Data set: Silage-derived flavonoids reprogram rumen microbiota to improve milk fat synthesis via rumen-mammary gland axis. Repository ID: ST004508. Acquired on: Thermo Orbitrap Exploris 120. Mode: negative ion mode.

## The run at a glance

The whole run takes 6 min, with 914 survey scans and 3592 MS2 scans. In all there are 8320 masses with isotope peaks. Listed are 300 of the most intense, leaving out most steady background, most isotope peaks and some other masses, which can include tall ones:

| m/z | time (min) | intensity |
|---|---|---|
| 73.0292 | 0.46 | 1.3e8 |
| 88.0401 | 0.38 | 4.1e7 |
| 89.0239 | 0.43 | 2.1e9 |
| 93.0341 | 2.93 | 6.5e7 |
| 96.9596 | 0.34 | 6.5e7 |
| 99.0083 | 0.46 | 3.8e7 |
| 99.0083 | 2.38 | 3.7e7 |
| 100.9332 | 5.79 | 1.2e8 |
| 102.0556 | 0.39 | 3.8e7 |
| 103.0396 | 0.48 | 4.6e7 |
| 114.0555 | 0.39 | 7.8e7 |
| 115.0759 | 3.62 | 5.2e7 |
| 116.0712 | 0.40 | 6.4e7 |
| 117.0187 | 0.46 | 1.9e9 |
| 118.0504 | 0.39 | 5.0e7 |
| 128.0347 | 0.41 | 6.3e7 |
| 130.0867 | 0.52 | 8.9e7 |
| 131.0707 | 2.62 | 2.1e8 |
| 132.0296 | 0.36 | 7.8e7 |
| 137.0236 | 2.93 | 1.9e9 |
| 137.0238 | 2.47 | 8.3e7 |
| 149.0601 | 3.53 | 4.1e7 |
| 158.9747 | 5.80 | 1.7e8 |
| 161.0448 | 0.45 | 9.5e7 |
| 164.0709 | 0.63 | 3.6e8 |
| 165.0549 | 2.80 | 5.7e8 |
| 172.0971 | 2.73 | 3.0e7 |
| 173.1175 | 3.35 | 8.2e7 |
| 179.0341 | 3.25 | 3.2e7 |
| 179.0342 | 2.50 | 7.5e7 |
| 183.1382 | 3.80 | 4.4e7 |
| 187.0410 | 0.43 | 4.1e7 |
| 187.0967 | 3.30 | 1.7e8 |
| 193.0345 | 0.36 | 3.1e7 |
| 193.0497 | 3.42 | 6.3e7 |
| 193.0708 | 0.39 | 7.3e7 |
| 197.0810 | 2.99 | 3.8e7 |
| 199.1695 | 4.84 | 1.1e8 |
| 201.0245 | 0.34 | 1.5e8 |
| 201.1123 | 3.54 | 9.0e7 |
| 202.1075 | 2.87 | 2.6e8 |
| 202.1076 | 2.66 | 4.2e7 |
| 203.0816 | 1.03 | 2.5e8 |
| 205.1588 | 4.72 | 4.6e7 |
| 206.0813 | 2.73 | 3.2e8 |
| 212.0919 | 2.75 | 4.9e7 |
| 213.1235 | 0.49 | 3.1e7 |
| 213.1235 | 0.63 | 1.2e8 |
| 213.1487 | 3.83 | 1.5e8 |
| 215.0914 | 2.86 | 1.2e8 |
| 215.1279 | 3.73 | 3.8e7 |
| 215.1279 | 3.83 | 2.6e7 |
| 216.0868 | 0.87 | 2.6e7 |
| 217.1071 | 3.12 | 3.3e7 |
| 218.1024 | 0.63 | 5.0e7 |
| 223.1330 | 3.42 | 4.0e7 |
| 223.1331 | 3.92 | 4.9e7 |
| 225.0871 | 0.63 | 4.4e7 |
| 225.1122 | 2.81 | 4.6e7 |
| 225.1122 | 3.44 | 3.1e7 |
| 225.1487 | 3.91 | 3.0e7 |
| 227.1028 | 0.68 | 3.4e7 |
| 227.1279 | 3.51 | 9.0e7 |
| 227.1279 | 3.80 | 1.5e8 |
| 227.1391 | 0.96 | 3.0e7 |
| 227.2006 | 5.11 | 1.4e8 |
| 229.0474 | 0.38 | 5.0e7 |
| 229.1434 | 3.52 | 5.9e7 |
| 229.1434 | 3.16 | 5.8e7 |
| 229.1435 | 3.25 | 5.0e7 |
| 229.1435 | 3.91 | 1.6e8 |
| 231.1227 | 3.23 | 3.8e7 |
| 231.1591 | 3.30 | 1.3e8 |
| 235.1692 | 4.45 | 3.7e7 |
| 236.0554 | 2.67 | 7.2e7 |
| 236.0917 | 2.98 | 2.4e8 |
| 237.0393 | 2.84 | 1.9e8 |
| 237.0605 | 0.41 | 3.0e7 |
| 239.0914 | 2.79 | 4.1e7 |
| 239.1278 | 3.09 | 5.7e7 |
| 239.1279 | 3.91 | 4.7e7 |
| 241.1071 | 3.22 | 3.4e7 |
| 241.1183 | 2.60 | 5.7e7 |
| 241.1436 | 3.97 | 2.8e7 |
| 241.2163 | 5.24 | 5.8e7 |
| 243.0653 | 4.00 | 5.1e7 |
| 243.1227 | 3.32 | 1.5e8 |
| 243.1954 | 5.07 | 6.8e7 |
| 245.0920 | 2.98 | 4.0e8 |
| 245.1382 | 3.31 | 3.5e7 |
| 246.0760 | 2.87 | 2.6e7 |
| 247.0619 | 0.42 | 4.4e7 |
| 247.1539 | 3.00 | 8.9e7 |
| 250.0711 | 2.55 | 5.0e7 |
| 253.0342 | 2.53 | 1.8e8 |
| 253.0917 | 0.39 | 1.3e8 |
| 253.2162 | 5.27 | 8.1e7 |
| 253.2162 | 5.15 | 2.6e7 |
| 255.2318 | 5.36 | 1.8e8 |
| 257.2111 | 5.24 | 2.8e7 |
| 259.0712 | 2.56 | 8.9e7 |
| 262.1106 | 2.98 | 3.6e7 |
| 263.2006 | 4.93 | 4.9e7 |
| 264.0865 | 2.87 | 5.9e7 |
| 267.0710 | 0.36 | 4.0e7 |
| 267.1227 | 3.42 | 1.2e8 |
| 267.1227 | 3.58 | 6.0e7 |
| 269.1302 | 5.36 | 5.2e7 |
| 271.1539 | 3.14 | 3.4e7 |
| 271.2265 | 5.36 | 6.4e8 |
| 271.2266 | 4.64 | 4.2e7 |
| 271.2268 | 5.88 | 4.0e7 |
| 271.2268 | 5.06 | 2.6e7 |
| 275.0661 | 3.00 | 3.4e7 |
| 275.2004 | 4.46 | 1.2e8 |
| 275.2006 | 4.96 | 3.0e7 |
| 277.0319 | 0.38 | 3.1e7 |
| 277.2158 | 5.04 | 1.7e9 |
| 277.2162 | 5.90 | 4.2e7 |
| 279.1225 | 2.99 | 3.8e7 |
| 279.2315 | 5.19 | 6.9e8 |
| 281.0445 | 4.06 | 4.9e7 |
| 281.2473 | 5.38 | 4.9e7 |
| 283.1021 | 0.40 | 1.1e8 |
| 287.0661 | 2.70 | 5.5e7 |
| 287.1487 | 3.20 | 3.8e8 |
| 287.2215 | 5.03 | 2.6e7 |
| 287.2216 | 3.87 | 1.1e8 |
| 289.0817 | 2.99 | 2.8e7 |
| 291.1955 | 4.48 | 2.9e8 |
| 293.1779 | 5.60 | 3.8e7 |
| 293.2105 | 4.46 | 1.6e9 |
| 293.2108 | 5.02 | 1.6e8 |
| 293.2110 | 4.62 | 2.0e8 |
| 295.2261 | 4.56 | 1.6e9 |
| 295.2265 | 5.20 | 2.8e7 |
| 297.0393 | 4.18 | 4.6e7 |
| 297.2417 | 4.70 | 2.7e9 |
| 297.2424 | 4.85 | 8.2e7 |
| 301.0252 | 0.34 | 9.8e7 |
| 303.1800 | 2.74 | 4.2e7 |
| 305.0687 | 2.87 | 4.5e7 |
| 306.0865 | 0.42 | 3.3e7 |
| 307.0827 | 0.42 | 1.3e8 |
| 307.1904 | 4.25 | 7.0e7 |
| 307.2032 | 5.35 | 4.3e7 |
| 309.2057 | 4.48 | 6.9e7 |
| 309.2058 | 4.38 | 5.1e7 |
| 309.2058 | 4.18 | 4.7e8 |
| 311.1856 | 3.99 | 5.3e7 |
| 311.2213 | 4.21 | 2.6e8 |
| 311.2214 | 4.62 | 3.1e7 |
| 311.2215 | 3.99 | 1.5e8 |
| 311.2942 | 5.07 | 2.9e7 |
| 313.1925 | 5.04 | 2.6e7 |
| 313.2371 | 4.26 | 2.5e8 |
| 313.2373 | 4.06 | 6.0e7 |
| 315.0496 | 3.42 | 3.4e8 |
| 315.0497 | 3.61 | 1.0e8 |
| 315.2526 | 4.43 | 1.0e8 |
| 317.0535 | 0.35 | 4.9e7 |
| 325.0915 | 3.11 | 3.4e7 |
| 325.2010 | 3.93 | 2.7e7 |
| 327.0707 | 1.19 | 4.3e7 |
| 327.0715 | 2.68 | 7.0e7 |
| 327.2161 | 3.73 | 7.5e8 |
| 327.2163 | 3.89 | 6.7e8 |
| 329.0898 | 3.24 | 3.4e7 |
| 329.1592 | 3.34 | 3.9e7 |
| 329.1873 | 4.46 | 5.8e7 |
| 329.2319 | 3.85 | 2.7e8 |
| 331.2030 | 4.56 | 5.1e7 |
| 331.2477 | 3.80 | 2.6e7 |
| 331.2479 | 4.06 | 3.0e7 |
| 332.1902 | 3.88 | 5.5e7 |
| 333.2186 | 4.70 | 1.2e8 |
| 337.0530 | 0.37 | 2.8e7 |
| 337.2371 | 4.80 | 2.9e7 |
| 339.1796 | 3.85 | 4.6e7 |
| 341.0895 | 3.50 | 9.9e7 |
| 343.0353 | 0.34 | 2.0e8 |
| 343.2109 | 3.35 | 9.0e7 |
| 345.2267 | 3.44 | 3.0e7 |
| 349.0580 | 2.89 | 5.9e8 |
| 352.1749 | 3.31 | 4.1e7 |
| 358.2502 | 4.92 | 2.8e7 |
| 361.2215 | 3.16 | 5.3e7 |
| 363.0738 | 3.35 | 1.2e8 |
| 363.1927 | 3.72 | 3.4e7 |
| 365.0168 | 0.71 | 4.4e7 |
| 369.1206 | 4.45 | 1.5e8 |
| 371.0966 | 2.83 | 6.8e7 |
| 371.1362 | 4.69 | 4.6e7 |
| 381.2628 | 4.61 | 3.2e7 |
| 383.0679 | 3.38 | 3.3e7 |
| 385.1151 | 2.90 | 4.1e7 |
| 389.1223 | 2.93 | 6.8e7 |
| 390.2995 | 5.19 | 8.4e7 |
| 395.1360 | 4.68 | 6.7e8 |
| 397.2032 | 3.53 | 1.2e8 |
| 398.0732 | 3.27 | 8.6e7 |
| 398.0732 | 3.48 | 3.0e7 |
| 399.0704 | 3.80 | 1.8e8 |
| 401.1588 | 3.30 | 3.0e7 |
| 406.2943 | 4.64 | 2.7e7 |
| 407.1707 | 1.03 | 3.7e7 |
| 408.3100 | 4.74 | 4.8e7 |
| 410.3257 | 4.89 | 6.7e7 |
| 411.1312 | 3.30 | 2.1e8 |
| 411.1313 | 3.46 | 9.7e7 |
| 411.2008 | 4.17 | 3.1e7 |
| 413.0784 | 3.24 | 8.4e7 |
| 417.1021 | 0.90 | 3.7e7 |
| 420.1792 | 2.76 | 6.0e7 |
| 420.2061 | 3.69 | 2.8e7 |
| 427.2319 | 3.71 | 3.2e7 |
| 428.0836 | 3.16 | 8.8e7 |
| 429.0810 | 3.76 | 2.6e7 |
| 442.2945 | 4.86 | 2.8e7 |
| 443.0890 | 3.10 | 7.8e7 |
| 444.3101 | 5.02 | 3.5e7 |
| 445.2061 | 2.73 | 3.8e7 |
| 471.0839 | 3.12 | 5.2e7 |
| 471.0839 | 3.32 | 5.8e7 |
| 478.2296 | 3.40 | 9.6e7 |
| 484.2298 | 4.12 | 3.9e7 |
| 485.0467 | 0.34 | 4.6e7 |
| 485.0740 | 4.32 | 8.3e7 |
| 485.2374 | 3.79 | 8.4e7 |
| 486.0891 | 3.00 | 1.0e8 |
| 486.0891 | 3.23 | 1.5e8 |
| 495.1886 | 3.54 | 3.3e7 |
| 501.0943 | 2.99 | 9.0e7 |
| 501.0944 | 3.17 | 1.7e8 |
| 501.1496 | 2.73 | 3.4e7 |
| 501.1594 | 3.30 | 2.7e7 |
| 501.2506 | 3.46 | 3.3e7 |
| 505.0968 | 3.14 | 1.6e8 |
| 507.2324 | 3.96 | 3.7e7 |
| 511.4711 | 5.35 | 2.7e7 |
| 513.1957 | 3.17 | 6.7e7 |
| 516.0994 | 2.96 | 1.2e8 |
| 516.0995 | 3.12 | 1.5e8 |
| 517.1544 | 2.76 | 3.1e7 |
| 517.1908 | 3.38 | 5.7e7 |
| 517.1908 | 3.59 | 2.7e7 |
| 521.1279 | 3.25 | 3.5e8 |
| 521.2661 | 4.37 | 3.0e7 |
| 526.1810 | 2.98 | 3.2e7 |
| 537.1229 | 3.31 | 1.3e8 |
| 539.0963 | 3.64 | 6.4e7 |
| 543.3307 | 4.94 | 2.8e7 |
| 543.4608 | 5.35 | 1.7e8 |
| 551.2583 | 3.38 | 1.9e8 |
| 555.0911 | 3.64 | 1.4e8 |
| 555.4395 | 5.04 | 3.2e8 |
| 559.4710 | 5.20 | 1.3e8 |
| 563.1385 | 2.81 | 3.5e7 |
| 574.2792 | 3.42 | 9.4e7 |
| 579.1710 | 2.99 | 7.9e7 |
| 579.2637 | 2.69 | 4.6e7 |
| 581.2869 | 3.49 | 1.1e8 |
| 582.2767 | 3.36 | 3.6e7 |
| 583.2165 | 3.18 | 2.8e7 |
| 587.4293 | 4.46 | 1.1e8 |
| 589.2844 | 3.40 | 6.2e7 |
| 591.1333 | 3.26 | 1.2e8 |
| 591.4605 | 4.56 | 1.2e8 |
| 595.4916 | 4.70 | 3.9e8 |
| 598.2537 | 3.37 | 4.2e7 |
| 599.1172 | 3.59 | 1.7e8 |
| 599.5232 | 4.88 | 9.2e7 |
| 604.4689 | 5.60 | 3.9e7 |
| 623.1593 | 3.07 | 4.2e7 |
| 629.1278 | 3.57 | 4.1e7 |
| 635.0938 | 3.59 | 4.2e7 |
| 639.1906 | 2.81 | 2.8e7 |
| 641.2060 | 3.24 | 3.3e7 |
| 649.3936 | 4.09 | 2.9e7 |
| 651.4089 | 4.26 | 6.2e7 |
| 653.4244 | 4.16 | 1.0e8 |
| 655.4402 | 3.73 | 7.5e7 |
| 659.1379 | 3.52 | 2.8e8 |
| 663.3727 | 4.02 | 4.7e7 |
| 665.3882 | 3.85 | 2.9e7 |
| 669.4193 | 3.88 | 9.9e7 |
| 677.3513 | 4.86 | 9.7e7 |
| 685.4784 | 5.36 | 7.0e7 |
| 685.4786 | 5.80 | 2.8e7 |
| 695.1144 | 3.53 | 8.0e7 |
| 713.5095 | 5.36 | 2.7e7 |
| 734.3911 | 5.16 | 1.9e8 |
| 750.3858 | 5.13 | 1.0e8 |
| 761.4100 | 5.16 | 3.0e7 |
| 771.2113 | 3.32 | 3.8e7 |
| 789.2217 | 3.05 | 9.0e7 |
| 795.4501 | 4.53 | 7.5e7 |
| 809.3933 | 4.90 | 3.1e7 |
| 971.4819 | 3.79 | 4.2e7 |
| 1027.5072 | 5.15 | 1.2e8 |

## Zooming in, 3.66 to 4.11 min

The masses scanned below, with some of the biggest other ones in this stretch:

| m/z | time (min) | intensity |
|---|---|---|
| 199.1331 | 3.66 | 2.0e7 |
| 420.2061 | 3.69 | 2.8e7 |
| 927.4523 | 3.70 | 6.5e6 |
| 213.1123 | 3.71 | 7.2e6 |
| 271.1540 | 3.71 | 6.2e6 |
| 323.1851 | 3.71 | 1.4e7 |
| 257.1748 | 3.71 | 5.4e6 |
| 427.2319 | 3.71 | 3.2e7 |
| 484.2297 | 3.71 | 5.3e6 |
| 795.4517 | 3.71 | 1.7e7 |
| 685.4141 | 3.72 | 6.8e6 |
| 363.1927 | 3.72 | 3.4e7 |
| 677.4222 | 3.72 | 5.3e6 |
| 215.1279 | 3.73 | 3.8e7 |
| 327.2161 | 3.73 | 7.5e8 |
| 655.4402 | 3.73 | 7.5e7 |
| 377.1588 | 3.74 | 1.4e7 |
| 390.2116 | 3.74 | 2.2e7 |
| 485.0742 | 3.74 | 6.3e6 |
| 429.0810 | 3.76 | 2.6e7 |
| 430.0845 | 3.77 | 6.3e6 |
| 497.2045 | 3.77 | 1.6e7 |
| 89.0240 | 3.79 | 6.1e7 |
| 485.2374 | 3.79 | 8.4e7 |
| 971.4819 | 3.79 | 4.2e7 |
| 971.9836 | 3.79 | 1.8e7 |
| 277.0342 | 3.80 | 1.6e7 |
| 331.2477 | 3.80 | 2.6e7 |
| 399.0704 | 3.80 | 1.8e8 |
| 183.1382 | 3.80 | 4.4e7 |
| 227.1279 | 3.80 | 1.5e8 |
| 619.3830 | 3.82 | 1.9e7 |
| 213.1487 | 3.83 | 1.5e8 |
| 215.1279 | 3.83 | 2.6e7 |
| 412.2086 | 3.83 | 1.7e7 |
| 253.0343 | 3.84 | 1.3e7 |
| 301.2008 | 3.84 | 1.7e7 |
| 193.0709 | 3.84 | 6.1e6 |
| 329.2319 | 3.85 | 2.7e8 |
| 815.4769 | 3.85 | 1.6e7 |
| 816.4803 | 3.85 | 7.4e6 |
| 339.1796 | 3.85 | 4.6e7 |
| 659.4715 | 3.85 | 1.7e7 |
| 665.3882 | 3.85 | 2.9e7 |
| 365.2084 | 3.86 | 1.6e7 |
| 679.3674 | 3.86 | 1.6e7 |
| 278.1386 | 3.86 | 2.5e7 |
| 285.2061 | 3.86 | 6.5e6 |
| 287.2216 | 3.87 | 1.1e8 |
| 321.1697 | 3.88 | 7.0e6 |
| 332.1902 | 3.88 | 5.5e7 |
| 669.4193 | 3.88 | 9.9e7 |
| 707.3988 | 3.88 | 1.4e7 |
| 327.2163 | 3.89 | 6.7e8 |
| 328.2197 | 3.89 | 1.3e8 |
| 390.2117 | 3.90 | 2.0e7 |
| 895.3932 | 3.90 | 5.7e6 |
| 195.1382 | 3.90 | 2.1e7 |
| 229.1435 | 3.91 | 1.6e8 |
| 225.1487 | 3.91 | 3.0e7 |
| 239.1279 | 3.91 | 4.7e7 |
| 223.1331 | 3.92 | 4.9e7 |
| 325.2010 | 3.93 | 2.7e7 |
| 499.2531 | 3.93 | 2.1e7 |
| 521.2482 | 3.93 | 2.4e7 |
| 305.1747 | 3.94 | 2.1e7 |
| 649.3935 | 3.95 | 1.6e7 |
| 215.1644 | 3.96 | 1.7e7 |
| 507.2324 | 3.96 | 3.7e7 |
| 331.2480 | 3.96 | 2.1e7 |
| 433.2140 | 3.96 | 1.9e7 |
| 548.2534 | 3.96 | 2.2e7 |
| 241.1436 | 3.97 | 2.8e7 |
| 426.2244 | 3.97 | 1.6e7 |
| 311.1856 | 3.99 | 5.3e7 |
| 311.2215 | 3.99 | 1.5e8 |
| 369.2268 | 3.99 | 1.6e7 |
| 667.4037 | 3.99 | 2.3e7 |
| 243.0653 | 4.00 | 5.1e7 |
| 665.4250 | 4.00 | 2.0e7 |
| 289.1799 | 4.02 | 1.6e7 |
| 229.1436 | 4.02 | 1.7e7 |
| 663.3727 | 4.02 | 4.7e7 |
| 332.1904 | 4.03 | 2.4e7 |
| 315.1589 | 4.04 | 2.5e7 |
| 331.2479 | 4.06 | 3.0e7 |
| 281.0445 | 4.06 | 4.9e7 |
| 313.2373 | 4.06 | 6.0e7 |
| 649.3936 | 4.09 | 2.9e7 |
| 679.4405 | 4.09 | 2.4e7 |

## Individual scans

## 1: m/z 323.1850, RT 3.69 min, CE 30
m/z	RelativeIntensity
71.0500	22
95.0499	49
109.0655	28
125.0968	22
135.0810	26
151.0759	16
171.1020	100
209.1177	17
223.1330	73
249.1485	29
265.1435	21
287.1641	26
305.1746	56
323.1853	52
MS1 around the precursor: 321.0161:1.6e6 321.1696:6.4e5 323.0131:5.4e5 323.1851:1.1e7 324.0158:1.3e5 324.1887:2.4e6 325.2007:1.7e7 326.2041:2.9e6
Ion formula C18H27O5-; adduct and structure open.
Fragment ions:
- m/z 323.1853 C18H27O5- (precursor)
- m/z 305.1746 C18H25O4- (H2O lost)
- m/z 287.1641 C18H23O3- (2 H2O lost)
- m/z 265.1435 C15H21O4- (C3H6O lost)
- m/z 249.1485 C15H21O3- (C3H6O2 lost)
- m/z 223.1330 C13H19O3-
- m/z 209.1177 C12H17O3-
- m/z 171.1020 C9H15O3-
- m/z 151.0759 C9H11O2-
- m/z 135.0810 C9H11O-
- m/z 125.0968 C8H13O-
- m/z 109.0655 C7H9O-
- m/z 95.0499 C6H7O-
- m/z 71.0500 C4H7O-

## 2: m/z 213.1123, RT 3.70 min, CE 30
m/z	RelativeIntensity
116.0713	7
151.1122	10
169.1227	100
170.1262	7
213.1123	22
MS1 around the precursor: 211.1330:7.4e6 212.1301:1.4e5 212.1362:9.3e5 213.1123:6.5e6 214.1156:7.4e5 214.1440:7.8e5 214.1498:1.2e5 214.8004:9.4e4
C11H17O4-; most likely C11H18O4 as [M-H]-. No structure assigned.
Fragment ions:
- m/z 213.1123 C11H17O4- (precursor)
- m/z 169.1227 C10H17O2- (CO2 lost)
- m/z 151.1122 C10H15O- (CH2O3 lost)

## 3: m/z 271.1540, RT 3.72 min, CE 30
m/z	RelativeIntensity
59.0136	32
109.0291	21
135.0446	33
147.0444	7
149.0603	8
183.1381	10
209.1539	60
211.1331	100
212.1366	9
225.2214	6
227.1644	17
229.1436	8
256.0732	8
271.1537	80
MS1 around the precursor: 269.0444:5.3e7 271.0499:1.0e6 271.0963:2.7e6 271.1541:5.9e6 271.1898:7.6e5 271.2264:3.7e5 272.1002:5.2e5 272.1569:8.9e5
Ion formula C14H23O5-; adduct and structure open.
Fragment ions:
- m/z 271.1537 C14H23O5- (precursor)
- m/z 229.1436 C12H21O4- (C2H2O lost)
- m/z 227.1644 C13H23O3- (CO2 lost)
- m/z 211.1331 C12H19O3- (C2H4O2 lost)
- m/z 209.1539 C13H21O2- (CH2O3 lost)
- m/z 183.1381 C11H19O2- (C3H4O3 lost)
- m/z 149.0603 C9H9O2-
- m/z 147.0444 C9H7O2-
- m/z 135.0446 C8H7O2-
- m/z 109.0291 C6H5O2-
- m/z 59.0136 C2H3O2-

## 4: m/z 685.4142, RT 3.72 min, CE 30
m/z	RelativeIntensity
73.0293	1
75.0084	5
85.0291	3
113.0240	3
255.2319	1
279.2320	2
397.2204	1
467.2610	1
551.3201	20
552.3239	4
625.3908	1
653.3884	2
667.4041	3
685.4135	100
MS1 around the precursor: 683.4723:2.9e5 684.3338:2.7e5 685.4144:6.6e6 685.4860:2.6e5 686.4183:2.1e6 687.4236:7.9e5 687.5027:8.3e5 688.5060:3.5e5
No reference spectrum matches. No confident formula. Neutral losses: H2O to 667.4041. Small ions: 113.0240 C5H5O3-, 85.0291 C4H5O2-, 75.0084 C2H3O3-, 73.0293 C3H5O2-.

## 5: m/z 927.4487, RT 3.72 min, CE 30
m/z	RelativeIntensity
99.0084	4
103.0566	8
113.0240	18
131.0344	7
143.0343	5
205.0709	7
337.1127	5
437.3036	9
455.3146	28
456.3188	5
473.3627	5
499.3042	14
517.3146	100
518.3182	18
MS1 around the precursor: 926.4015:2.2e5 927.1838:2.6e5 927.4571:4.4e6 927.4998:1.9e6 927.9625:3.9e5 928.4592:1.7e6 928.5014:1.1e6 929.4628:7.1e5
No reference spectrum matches. No confident formula. Small ions: 143.0343 C6H7O4-, 131.0344 C5H7O4-, 113.0240 C5H5O3-.

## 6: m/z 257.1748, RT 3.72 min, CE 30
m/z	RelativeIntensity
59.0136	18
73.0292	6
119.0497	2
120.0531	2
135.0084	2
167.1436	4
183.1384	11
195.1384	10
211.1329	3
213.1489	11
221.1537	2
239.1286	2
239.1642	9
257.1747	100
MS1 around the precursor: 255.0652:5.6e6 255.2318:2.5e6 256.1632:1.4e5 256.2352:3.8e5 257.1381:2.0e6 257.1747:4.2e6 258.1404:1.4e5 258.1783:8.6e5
Ion formula C14H25O4-; adduct and structure open.
Fragment ions:
- m/z 257.1747 C14H25O4- (precursor)
- m/z 239.1642 C14H23O3- (H2O lost)
- m/z 221.1537 C14H21O2- (2 H2O lost)
- m/z 213.1489 C12H21O3- (C2H4O lost)
- m/z 211.1329 C12H19O3- (C2H6O lost)
- m/z 195.1384 C12H19O2- (C2H6O2 lost)
- m/z 183.1384 C11H19O2- (C3H6O2 lost)
- m/z 167.1436 C11H19O- (C3H6O3 lost)
- m/z 119.0497 C8H7O-
- m/z 73.0292 C3H5O2-
- m/z 59.0136 C2H3O2-

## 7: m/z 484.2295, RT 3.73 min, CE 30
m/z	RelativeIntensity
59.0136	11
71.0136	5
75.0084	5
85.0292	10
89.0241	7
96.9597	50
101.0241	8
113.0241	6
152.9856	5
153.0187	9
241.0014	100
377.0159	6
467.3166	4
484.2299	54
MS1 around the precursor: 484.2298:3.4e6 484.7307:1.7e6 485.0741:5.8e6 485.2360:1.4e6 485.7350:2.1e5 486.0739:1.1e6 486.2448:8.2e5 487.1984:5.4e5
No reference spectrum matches. No confident formula. Small ions: 113.0241 C5H5O3-, 101.0241 C4H5O3-, 89.0241 C3H5O3-, 85.0292 C4H5O2-, 71.0136 C3H3O2-, 59.0136 C2H3O2-.

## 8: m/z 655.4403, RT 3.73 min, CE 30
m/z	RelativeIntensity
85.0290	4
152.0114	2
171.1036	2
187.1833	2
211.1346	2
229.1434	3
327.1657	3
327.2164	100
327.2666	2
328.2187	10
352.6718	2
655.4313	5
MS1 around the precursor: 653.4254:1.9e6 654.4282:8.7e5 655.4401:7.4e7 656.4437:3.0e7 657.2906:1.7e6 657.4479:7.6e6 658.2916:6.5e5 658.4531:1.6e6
Ion formula C36H63O10-; adduct and structure open. Likely class: Fatty Acyls.
Fragment ions:
- m/z 327.2164 C18H31O5-

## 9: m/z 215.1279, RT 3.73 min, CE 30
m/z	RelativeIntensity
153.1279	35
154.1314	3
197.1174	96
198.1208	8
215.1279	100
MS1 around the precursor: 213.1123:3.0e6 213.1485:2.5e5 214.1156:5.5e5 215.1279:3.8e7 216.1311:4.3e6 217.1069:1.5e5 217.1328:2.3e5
Ion formula C11H19O4-; adduct and structure open.
Fragment ions:
- m/z 215.1279 C11H19O4- (precursor)
- m/z 197.1174 C11H17O3- (H2O lost)
- m/z 153.1279 C10H17O- (CH2O3 lost)

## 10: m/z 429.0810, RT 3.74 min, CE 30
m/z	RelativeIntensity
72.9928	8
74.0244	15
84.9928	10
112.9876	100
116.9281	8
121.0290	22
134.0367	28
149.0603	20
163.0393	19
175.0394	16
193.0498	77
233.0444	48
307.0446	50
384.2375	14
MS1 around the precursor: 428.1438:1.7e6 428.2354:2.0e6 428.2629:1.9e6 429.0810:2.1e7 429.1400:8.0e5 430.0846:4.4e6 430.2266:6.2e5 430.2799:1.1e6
C21H17O10-; most likely C21H18O10 as [M-H]-. No structure assigned.
Fragment ions:
- m/z 307.0446 C14H11O8-
- m/z 233.0444 C12H9O5-
- m/z 193.0498 C10H9O4-
- m/z 175.0394 C10H7O3-
- m/z 163.0393 C9H7O3-
- m/z 149.0603 C9H9O2-
- m/z 134.0367 C8H6O2-•
- m/z 121.0290 C7H5O2-
- m/z 112.9876 C4HO4-
- m/z 84.9928 C3HO3-
- m/z 72.9928 C2HO3-

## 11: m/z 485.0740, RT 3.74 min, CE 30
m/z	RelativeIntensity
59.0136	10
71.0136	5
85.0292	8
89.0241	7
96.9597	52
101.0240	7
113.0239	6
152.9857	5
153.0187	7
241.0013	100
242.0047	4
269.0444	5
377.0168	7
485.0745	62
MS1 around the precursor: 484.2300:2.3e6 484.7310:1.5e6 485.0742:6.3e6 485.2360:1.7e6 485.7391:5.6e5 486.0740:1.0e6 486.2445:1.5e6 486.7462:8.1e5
C20H21O12S-; most likely C20H22O12S as [M-H]-. No structure assigned.
Fragment ions:
- m/z 485.0745 C20H21O12S- (precursor)
- m/z 377.0168 C13H13O11S-
- m/z 269.0444 C15H9O5-
- m/z 241.0013 C6H9O8S-
- m/z 153.0187 C7H5O4-
- m/z 152.9857 C3H5O5S-
- m/z 113.0239 C5H5O3-
- m/z 101.0240 C4H5O3-
- m/z 96.9597 HO4S-
- m/z 89.0241 C3H5O3-
- m/z 85.0292 C4H5O2-
- m/z 71.0136 C3H3O2-
- m/z 59.0136 C2H3O2-

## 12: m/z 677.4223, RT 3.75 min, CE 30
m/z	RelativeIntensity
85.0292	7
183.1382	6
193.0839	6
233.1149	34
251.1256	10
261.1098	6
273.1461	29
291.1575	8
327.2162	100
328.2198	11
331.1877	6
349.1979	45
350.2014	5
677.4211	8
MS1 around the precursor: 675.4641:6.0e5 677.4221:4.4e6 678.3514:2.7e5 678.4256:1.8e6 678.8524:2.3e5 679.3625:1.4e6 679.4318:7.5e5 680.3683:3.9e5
Ion formula C36H62NaO10-; adduct and structure open. This ion alone may not settle the call.
Fragment ions:
- m/z 677.4211 C36H62NaO10- (precursor)
- m/z 349.1979 C18H30NaO5-
- m/z 331.1877 C18H28NaO4-
- m/z 327.2162 C18H31O5-
- m/z 291.1575 C15H24NaO4-
- m/z 273.1461 C15H22NaO3-
- m/z 261.1098 C13H18NaO4-
- m/z 251.1256 C12H20NaO4-
- m/z 233.1149 C12H18NaO3-
- m/z 193.0839 C9H14NaO3-
- m/z 183.1382 C11H19O2-
- m/z 85.0292 C4H5O2-

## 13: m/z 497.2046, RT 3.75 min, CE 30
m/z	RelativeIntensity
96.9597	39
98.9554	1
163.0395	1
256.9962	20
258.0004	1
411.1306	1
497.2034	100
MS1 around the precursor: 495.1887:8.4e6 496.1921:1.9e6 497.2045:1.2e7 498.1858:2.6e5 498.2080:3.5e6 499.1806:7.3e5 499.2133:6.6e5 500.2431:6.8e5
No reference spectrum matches. Candidate ion formulas, none certain: C21H37O11S- 0.09.

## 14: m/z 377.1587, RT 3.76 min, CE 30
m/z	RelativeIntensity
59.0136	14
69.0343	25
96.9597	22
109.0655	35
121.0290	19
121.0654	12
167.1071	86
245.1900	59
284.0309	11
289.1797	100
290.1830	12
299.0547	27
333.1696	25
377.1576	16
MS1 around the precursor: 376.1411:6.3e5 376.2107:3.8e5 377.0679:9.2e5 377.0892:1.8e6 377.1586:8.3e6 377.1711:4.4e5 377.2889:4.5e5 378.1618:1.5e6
C20H25O7-; most likely C20H26O7 as [M-H]-. No structure assigned.
Fragment ions:
- m/z 377.1576 C20H25O7- (precursor)
- m/z 333.1696 C19H25O5- (CO2 lost)
- m/z 289.1797 C18H25O3- (C2O4 lost)
- m/z 245.1900 C17H25O-
- m/z 167.1071 C10H15O2-
- m/z 121.0654 C8H9O-
- m/z 121.0290 C7H5O2-
- m/z 109.0655 C7H9O-
- m/z 69.0343 C4H5O-
- m/z 59.0136 C2H3O2-

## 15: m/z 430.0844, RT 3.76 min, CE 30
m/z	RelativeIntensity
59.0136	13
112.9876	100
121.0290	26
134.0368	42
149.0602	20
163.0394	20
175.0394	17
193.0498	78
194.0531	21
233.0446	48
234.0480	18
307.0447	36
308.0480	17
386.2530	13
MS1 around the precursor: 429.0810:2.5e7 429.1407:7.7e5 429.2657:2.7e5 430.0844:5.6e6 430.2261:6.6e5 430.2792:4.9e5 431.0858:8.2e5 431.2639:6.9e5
C21H17O10-; most likely C21H18O10 as [M-H]-. No structure assigned. The selected precursor is its M+1 isotope peak.

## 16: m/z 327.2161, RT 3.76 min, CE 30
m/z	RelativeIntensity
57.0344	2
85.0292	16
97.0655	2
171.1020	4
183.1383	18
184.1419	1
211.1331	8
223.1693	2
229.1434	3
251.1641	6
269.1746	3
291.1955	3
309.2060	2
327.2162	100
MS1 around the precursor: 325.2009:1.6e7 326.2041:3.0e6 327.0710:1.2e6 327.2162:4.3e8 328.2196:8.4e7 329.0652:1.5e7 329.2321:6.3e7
Ion formula C18H31O5-; adduct and structure open.
Fragment ions:
- m/z 327.2162 C18H31O5- (precursor)
- m/z 309.2060 C18H29O4- (H2O lost)
- m/z 291.1955 C18H27O3- (2 H2O lost)
- m/z 269.1746 C15H25O4- (C3H6O lost)
- m/z 251.1641 C15H23O3- (C3H8O2 lost)
- m/z 229.1434 C12H21O4- (C6H10O lost)
- m/z 223.1693 C14H23O2-
- m/z 211.1331 C12H19O3-
- m/z 183.1383 C11H19O2-
- m/z 171.1020 C9H15O3-
- m/z 97.0655 C6H9O-
- m/z 85.0292 C4H5O2-
- m/z 57.0344 C3H5O-

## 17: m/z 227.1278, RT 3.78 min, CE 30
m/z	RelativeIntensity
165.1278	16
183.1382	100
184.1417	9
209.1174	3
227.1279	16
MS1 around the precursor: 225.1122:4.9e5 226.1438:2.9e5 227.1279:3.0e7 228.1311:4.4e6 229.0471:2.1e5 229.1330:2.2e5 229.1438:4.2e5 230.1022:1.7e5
A weak lead: FA 12:2;O2, C12H20O4, [M-H]-.
Fragment ions:
- m/z 227.1279 C12H19O4- (precursor)
- m/z 183.1382 C11H19O2- (CO2 lost)
- m/z 165.1278 C11H17O- (CH2O3 lost)

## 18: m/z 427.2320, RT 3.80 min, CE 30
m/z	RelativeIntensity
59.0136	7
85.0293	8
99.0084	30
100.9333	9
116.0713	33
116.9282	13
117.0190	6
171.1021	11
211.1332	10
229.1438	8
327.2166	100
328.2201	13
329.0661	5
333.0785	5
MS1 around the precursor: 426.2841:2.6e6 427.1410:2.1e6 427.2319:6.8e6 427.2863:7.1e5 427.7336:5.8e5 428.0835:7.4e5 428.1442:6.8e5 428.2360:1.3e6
Likely multiply charged ion. This ion alone may not settle the call.

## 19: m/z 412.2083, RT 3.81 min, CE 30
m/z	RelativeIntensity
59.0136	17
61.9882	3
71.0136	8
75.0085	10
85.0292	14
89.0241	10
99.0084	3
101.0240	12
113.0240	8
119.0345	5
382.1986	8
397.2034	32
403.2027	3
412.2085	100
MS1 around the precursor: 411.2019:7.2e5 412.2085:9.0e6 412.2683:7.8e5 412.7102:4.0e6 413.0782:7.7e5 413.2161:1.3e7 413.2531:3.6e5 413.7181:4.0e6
Likely multiply charged ion. This ion alone may not settle the call.

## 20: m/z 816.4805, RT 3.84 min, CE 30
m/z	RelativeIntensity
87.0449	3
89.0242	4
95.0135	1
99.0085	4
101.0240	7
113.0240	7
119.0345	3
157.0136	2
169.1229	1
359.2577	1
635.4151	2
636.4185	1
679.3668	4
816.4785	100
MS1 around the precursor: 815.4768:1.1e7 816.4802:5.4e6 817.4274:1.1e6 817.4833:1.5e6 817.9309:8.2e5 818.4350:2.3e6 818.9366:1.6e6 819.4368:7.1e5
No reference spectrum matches. No confident formula. Neutral losses: C6H12O6 to 636.4185. Small ions: 169.1229 C10H17O2-, 157.0136 C6H5O5-, 119.0345 C4H7O4-, 113.0240 C5H5O3-, 101.0240 C4H5O3-, 99.0085 C4H3O3-, 95.0135 C5H3O2-, 89.0242 C3H5O3-, 87.0449 C4H7O2-.

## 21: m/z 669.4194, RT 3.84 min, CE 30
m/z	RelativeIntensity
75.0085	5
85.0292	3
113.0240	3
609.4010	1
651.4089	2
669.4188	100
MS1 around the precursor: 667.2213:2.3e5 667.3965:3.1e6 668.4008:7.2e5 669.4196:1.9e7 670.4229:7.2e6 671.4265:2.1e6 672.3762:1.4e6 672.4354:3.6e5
Ion formula C36H61O11-; adduct and structure open.
Fragment ions:
- m/z 669.4188 C36H61O11- (precursor)
- m/z 651.4089 C36H59O10- (H2O lost)
- m/z 113.0240 C5H5O3-
- m/z 85.0292 C4H5O2-
- m/z 75.0085 C2H3O3-

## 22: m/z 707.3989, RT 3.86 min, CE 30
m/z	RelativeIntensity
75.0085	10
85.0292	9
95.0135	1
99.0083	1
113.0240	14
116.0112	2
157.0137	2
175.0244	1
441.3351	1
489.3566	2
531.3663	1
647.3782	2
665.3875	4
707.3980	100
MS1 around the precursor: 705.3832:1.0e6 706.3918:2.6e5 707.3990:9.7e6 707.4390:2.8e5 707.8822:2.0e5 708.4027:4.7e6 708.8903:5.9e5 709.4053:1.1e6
Ion formula C38H59O12-; adduct and structure open.
Fragment ions:
- m/z 707.3980 C38H59O12- (precursor)
- m/z 665.3875 C36H57O11- (C2H2O lost)
- m/z 647.3782 C36H55O10- (C2H4O2 lost)
- m/z 531.3663 C32H51O6-
- m/z 489.3566 C30H49O5-
- m/z 441.3351 C29H45O3-
- m/z 175.0244 C6H7O6-
- m/z 157.0137 C6H5O5-
- m/z 113.0240 C5H5O3-
- m/z 99.0083 C4H3O3-
- m/z 95.0135 C5H3O2-
- m/z 85.0292 C4H5O2-
- m/z 75.0085 C2H3O3-

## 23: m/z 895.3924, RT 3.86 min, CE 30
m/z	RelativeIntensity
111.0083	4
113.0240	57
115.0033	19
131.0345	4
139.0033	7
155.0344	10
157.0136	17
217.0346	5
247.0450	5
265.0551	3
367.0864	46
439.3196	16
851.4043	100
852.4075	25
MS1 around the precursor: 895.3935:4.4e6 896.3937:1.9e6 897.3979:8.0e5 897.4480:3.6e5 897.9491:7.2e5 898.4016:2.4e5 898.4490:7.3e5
C44H63O19-; most likely C44H64O19 as [M-H]-. No structure assigned.
Fragment ions:
- m/z 851.4043 C43H63O17- (CO2 lost)
- m/z 439.3196 C29H43O3-
- m/z 367.0864 C13H19O12-
- m/z 247.0450 C9H11O8-
- m/z 217.0346 C8H9O7-
- m/z 157.0136 C6H5O5-
- m/z 155.0344 C7H7O4-
- m/z 115.0033 C4H3O4-
- m/z 113.0240 C5H5O3-

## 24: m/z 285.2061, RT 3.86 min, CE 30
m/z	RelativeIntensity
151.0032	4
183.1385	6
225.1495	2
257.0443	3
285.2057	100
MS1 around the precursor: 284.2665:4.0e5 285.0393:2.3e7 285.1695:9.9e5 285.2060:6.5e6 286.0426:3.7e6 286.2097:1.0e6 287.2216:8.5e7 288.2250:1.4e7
Ion formula C16H29O4-; adduct and structure open.
Fragment ions:
- m/z 285.2057 C16H29O4- (precursor)
- m/z 225.1495 C13H21O3- (C3H8O lost)
- m/z 183.1385 C11H19O2-

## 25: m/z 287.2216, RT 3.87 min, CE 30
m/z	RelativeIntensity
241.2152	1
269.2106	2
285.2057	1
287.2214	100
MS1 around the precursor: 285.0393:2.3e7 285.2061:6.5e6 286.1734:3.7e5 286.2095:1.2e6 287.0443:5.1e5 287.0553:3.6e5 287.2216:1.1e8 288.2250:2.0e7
Ion formula C16H31O4-; adduct and structure open.
Fragment ions:
- m/z 287.2214 C16H31O4- (precursor)
- m/z 269.2106 C16H29O3- (H2O lost)

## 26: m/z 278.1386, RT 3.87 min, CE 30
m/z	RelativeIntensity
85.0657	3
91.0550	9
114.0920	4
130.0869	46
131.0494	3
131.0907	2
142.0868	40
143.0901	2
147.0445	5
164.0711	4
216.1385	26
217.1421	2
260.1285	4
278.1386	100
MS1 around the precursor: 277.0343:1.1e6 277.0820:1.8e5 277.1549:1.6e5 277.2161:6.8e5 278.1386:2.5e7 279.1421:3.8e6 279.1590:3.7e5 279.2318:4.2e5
C15H20NO4-; most likely C15H21NO4 as [M-H]-. No structure assigned.
Possible structures for C15H21NO4 [M-H]- (probability):
- CC(C)CC(NC(=O)C(O)Cc1ccccc1)C(=O)O (in silico), p=8%
- CC(C)CC(O)C(=O)NC(Cc1ccccc1)C(=O)O, p=5%
- CC(C)C(C(=O)O)N(C)C(=O)C(O)Cc1ccccc1, p=4%
- CCC(C)C(NC(=O)C(O)Cc1ccccc1)C(=O)O (in silico), p=4%
- something else, p=79%
Fragment ions:
- m/z 278.1386 C15H20NO4- (precursor)
- m/z 260.1285 C15H18NO3- (H2O lost)
- m/z 216.1385 C14H18NO- (CH2O3 lost)
- m/z 164.0711 C9H10NO2-
- m/z 147.0445 C9H7O2-
- m/z 142.0868 C7H12NO2-
- m/z 131.0494 C9H7O-
- m/z 130.0869 C6H12NO2-
- m/z 114.0920 C6H12NO-
- m/z 91.0550 C7H7-
- m/z 85.0657 C5H9O-

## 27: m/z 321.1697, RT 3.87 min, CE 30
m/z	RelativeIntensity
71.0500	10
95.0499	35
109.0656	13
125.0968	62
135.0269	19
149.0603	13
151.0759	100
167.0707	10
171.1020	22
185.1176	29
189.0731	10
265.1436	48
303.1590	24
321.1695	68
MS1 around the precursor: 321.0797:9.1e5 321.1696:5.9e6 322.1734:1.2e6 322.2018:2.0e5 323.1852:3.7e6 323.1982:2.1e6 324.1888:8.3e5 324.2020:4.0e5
C18H25O5-; most likely C18H26O5 as [M-H]-. No structure assigned.
Fragment ions:
- m/z 321.1695 C18H25O5- (precursor)
- m/z 303.1590 C18H23O4- (H2O lost)
- m/z 265.1436 C15H21O4- (C3H4O lost)
- m/z 185.1176 C10H17O3-
- m/z 171.1020 C9H15O3-
- m/z 167.0707 C9H11O3-
- m/z 151.0759 C9H11O2-
- m/z 149.0603 C9H9O2-
- m/z 125.0968 C8H13O-
- m/z 109.0656 C7H9O-
- m/z 95.0499 C6H7O-
- m/z 71.0500 C4H7O-

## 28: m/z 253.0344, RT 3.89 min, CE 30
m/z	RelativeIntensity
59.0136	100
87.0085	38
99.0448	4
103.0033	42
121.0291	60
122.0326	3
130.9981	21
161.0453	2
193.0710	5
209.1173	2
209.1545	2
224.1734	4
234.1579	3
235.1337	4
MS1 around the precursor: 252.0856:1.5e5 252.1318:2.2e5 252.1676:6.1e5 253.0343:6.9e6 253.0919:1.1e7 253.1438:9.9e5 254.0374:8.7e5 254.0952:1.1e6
Ion formula C11H9O7-; adduct and structure open.
Fragment ions:
- m/z 130.9981 C4H3O5-
- m/z 121.0291 C7H5O2-
- m/z 103.0033 C3H3O4-
- m/z 87.0085 C3H3O3-
- m/z 59.0136 C2H3O2-

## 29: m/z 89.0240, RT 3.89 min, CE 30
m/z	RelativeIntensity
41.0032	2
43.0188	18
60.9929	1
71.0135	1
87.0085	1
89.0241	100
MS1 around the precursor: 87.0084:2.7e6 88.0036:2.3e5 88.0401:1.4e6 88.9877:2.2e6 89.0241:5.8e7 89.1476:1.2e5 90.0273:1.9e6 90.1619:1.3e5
Ion formula C3H5O3-; adduct and structure open. Possibly formed in the source.
Fragment ions:
- m/z 89.0241 C3H5O3- (precursor)
- m/z 71.0135 C3H3O2- (H2O lost)
- m/z 60.9929 CHO3- (C2H4 lost)
- m/z 43.0188 C2H3O- (CH2O2 lost)
- m/z 41.0032 C2HO- (CH4O2 lost)

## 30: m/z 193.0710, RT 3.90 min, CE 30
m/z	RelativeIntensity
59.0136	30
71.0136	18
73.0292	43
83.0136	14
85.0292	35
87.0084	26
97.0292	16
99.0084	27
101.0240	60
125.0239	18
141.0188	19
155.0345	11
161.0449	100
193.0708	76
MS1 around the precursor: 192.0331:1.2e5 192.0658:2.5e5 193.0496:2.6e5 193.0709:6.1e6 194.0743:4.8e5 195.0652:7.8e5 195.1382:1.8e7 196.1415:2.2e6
Tentative: Quebrachitol (C7H14O6, [M-H]-), COC1C(O)C(O)C(O)C(O)C1O, or a close isomer.
Fragment ions:
- m/z 193.0708 C7H13O6- (precursor)
- m/z 161.0449 C6H9O5- (CH4O lost)
- m/z 141.0188 C6H5O4-
- m/z 125.0239 C6H5O3-
- m/z 101.0240 C4H5O3- (C3H8O3 lost)
- m/z 99.0084 C4H3O3-
- m/z 97.0292 C5H5O2-
- m/z 87.0084 C3H3O3-
- m/z 85.0292 C4H5O2-
- m/z 83.0136 C4H3O2-
- m/z 73.0292 C3H5O2-
- m/z 71.0136 C3H3O2-
- m/z 59.0136 C2H3O2-

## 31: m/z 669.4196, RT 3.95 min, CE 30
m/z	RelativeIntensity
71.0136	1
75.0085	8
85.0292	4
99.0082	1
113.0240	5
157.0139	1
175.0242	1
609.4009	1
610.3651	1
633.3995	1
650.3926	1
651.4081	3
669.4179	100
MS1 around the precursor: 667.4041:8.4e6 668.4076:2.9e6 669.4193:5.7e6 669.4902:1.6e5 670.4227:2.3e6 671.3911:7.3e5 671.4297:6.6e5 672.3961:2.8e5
Ion formula C36H61O11-; adduct and structure open.
Fragment ions:
- m/z 669.4179 C36H61O11- (precursor)
- m/z 651.4081 C36H59O10- (H2O lost)
- m/z 633.3995 C36H57O9- (2 H2O lost)
- m/z 175.0242 C6H7O6-
- m/z 157.0139 C6H5O5-
- m/z 113.0240 C5H5O3-
- m/z 99.0082 C4H3O3-
- m/z 85.0292 C4H5O2-
- m/z 75.0085 C2H3O3-
- m/z 71.0136 C3H3O2-

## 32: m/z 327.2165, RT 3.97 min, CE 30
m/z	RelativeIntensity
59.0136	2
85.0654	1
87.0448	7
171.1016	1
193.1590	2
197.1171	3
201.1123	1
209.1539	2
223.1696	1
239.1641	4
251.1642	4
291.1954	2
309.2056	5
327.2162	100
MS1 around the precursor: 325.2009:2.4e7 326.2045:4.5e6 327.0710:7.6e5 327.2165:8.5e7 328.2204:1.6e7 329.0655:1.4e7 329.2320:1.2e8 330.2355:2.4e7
Ion formula C18H31O5-; adduct and structure open.
Fragment ions:
- m/z 327.2162 C18H31O5- (precursor)
- m/z 309.2056 C18H29O4- (H2O lost)
- m/z 291.1954 C18H27O3- (2 H2O lost)
- m/z 251.1642 C15H23O3- (C3H8O2 lost)
- m/z 239.1641 C14H23O3- (C4H8O2 lost)
- m/z 223.1696 C14H23O2-
- m/z 209.1539 C13H21O2-
- m/z 201.1123 C10H17O4-
- m/z 197.1171 C11H17O3-
- m/z 193.1590 C13H21O-
- m/z 171.1016 C9H15O3-
- m/z 87.0448 C4H7O2-
- m/z 85.0654 C5H9O-
- m/z 59.0136 C2H3O2-

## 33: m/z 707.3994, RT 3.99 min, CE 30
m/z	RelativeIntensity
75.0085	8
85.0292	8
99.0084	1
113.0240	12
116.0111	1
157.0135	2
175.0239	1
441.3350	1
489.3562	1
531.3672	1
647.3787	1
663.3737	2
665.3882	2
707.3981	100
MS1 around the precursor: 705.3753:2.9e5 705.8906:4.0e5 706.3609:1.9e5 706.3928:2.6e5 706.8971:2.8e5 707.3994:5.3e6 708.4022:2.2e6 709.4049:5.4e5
C38H59O12-; most likely C38H60O12 as [M-H]-. No structure assigned.
Fragment ions:
- m/z 707.3981 C38H59O12- (precursor)
- m/z 665.3882 C36H57O11- (C2H2O lost)
- m/z 663.3737 C36H55O11- (C2H4O lost)
- m/z 647.3787 C36H55O10- (C2H4O2 lost)
- m/z 531.3672 C32H51O6-
- m/z 489.3562 C30H49O5-
- m/z 441.3350 C29H45O3-
- m/z 175.0239 C6H7O6-
- m/z 157.0135 C6H5O5-
- m/z 113.0240 C5H5O3-
- m/z 99.0084 C4H3O3-
- m/z 85.0292 C4H5O2-
- m/z 75.0085 C2H3O3-

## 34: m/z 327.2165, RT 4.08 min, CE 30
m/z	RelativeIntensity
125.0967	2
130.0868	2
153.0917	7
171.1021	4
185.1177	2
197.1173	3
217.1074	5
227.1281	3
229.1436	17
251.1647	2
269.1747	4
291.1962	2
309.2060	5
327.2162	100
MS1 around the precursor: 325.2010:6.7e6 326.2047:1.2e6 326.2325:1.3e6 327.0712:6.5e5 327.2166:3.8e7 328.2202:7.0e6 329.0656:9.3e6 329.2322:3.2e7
Ion formula C18H31O5-; adduct and structure open.
Fragment ions:
- m/z 327.2162 C18H31O5- (precursor)
- m/z 309.2060 C18H29O4- (H2O lost)
- m/z 291.1962 C18H27O3- (2 H2O lost)
- m/z 269.1747 C15H25O4- (C3H6O lost)
- m/z 251.1647 C15H23O3- (C3H8O2 lost)
- m/z 229.1436 C12H21O4- (C6H10O lost)
- m/z 227.1281 C12H19O4-
- m/z 217.1074 C10H17O5-
- m/z 197.1173 C11H17O3-
- m/z 185.1177 C10H17O3-
- m/z 171.1021 C9H15O3-
- m/z 153.0917 C9H13O2-
- m/z 125.0967 C8H13O-

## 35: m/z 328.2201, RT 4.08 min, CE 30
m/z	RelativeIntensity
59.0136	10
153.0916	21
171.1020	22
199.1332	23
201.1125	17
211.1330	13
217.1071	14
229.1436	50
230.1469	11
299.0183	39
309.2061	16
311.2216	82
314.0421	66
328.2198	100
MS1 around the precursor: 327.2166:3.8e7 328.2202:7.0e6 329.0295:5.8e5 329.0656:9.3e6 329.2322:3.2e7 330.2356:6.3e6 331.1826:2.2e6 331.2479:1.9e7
Tentative composition C18H31O5-. The selected precursor is its M+1 isotope peak.

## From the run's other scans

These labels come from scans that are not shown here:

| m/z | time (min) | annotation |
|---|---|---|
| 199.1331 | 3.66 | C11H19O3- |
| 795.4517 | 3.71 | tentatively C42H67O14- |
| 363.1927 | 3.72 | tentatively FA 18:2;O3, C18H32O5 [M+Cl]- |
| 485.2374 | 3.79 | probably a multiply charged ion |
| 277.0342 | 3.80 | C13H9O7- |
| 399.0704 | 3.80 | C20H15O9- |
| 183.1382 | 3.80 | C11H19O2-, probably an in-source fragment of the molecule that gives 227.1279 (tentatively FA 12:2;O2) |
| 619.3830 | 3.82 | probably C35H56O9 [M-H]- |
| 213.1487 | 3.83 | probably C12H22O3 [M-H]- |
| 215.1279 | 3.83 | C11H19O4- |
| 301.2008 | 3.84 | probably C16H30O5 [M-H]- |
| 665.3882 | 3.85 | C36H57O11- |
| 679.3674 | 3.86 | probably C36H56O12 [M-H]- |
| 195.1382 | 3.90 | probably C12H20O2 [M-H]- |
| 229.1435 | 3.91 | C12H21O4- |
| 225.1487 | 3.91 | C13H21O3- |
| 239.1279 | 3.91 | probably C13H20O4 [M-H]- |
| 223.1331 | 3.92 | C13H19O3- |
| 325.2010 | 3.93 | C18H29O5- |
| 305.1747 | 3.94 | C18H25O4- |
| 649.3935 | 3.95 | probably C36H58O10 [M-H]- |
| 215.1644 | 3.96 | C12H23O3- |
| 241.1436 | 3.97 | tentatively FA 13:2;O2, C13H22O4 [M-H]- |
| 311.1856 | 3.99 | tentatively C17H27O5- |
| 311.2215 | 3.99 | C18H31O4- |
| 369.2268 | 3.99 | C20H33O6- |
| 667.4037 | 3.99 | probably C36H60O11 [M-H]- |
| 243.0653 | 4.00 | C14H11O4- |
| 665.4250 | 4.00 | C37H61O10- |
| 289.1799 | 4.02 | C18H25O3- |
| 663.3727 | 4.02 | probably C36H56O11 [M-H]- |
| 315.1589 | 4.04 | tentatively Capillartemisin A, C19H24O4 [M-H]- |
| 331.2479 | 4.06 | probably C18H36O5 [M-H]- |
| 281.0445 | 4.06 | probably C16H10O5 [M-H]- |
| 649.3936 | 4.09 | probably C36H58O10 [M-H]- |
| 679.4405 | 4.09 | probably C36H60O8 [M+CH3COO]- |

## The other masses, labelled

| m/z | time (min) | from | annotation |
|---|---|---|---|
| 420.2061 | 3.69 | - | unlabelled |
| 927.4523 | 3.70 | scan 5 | unlabelled |
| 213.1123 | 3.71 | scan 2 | probably C11H18O4 [M-H]- |
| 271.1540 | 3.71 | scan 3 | C14H23O5- |
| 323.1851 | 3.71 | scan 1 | C18H27O5- |
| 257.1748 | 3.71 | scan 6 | C14H25O4- |
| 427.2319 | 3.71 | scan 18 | probably a multiply charged ion |
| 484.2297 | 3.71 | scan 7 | unlabelled |
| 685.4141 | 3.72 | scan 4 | unlabelled |
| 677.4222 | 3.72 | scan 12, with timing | probably [2M+Na-2H]- of the molecule that gives 363.1927 (tentatively FA 18:2;O3) |
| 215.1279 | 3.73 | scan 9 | C11H19O4- |
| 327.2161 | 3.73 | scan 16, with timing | probably [M-H]- of the molecule that gives 363.1927 (tentatively FA 18:2;O3) |
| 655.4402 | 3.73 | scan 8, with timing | probably [2M-H]- of the molecule that gives 363.1927 (tentatively FA 18:2;O3) |
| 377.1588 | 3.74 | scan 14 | probably C20H26O7 [M-H]- |
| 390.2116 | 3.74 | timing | probably [M+NO3]- of the molecule that gives 363.1927 (tentatively FA 18:2;O3) |
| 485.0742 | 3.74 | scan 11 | probably C20H22O12S [M-H]- |
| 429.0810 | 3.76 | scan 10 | probably C21H18O10 [M-H]- |
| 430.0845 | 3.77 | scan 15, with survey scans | probably an isotope peak of 429.0810 |
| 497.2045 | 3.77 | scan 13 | unlabelled |
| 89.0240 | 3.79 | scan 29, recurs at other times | C3H5O3- (perhaps background, or a peak's tail) |
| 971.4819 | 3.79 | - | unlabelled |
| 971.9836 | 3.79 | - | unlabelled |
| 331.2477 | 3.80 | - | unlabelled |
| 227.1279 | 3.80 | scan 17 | tentatively FA 12:2;O2, C12H20O4 [M-H]- |
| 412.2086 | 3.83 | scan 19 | probably a multiply charged ion |
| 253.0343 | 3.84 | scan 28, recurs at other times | C11H9O7- (perhaps background, or a peak's tail) |
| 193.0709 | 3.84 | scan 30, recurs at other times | tentatively Quebrachitol or an isomer, C7H14O6 [M-H]- (perhaps background, or a peak's tail) |
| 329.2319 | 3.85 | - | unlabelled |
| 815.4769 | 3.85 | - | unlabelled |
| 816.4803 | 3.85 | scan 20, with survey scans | probably an isotope peak of 815.4769 |
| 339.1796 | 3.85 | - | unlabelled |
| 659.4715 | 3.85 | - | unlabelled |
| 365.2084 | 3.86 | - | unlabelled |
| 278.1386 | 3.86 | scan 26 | probably C15H21NO4 [M-H]- |
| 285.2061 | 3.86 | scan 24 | C16H29O4- |
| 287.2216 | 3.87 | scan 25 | C16H31O4- |
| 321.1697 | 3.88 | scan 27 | probably C18H26O5 [M-H]- |
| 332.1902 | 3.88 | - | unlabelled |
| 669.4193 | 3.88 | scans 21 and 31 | C36H61O11- |
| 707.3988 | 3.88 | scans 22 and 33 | probably C38H60O12 [M-H]- |
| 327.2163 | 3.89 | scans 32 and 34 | C18H31O5- |
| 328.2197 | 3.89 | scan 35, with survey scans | probably an isotope peak of 327.2163 |
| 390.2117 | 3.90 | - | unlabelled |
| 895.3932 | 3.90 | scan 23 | probably C44H64O19 [M-H]- |
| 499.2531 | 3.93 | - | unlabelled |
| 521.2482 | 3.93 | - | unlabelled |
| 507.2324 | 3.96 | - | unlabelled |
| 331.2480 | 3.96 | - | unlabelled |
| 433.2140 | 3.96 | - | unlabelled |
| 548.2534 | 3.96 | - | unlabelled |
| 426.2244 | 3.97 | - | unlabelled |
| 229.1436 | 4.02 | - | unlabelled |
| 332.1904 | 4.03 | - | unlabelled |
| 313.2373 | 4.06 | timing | probably [M-H-H2O]- of the molecule that gives 331.2479 (C18H36O5) |

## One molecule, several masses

- At 3.72 min, 5 masses probably come from one molecule, tentatively FA 18:2;O3 (C18H32O5): 363.1927 [M+Cl]-, 327.2161 [M-H]-, 390.2116 [M+NO3]-, 655.4402 [2M-H]- and 677.4222 [2M+Na-2H]-.
- At 3.80 min, 2 masses probably come from one molecule, tentatively FA 12:2;O2 (C12H20O4): 227.1279 [M-H]- and 183.1382 fragment.
- At 4.06 min, 2 masses probably come from one molecule, C18H36O5: 331.2479 [M-H]- and 313.2373 [M-H-H2O]-.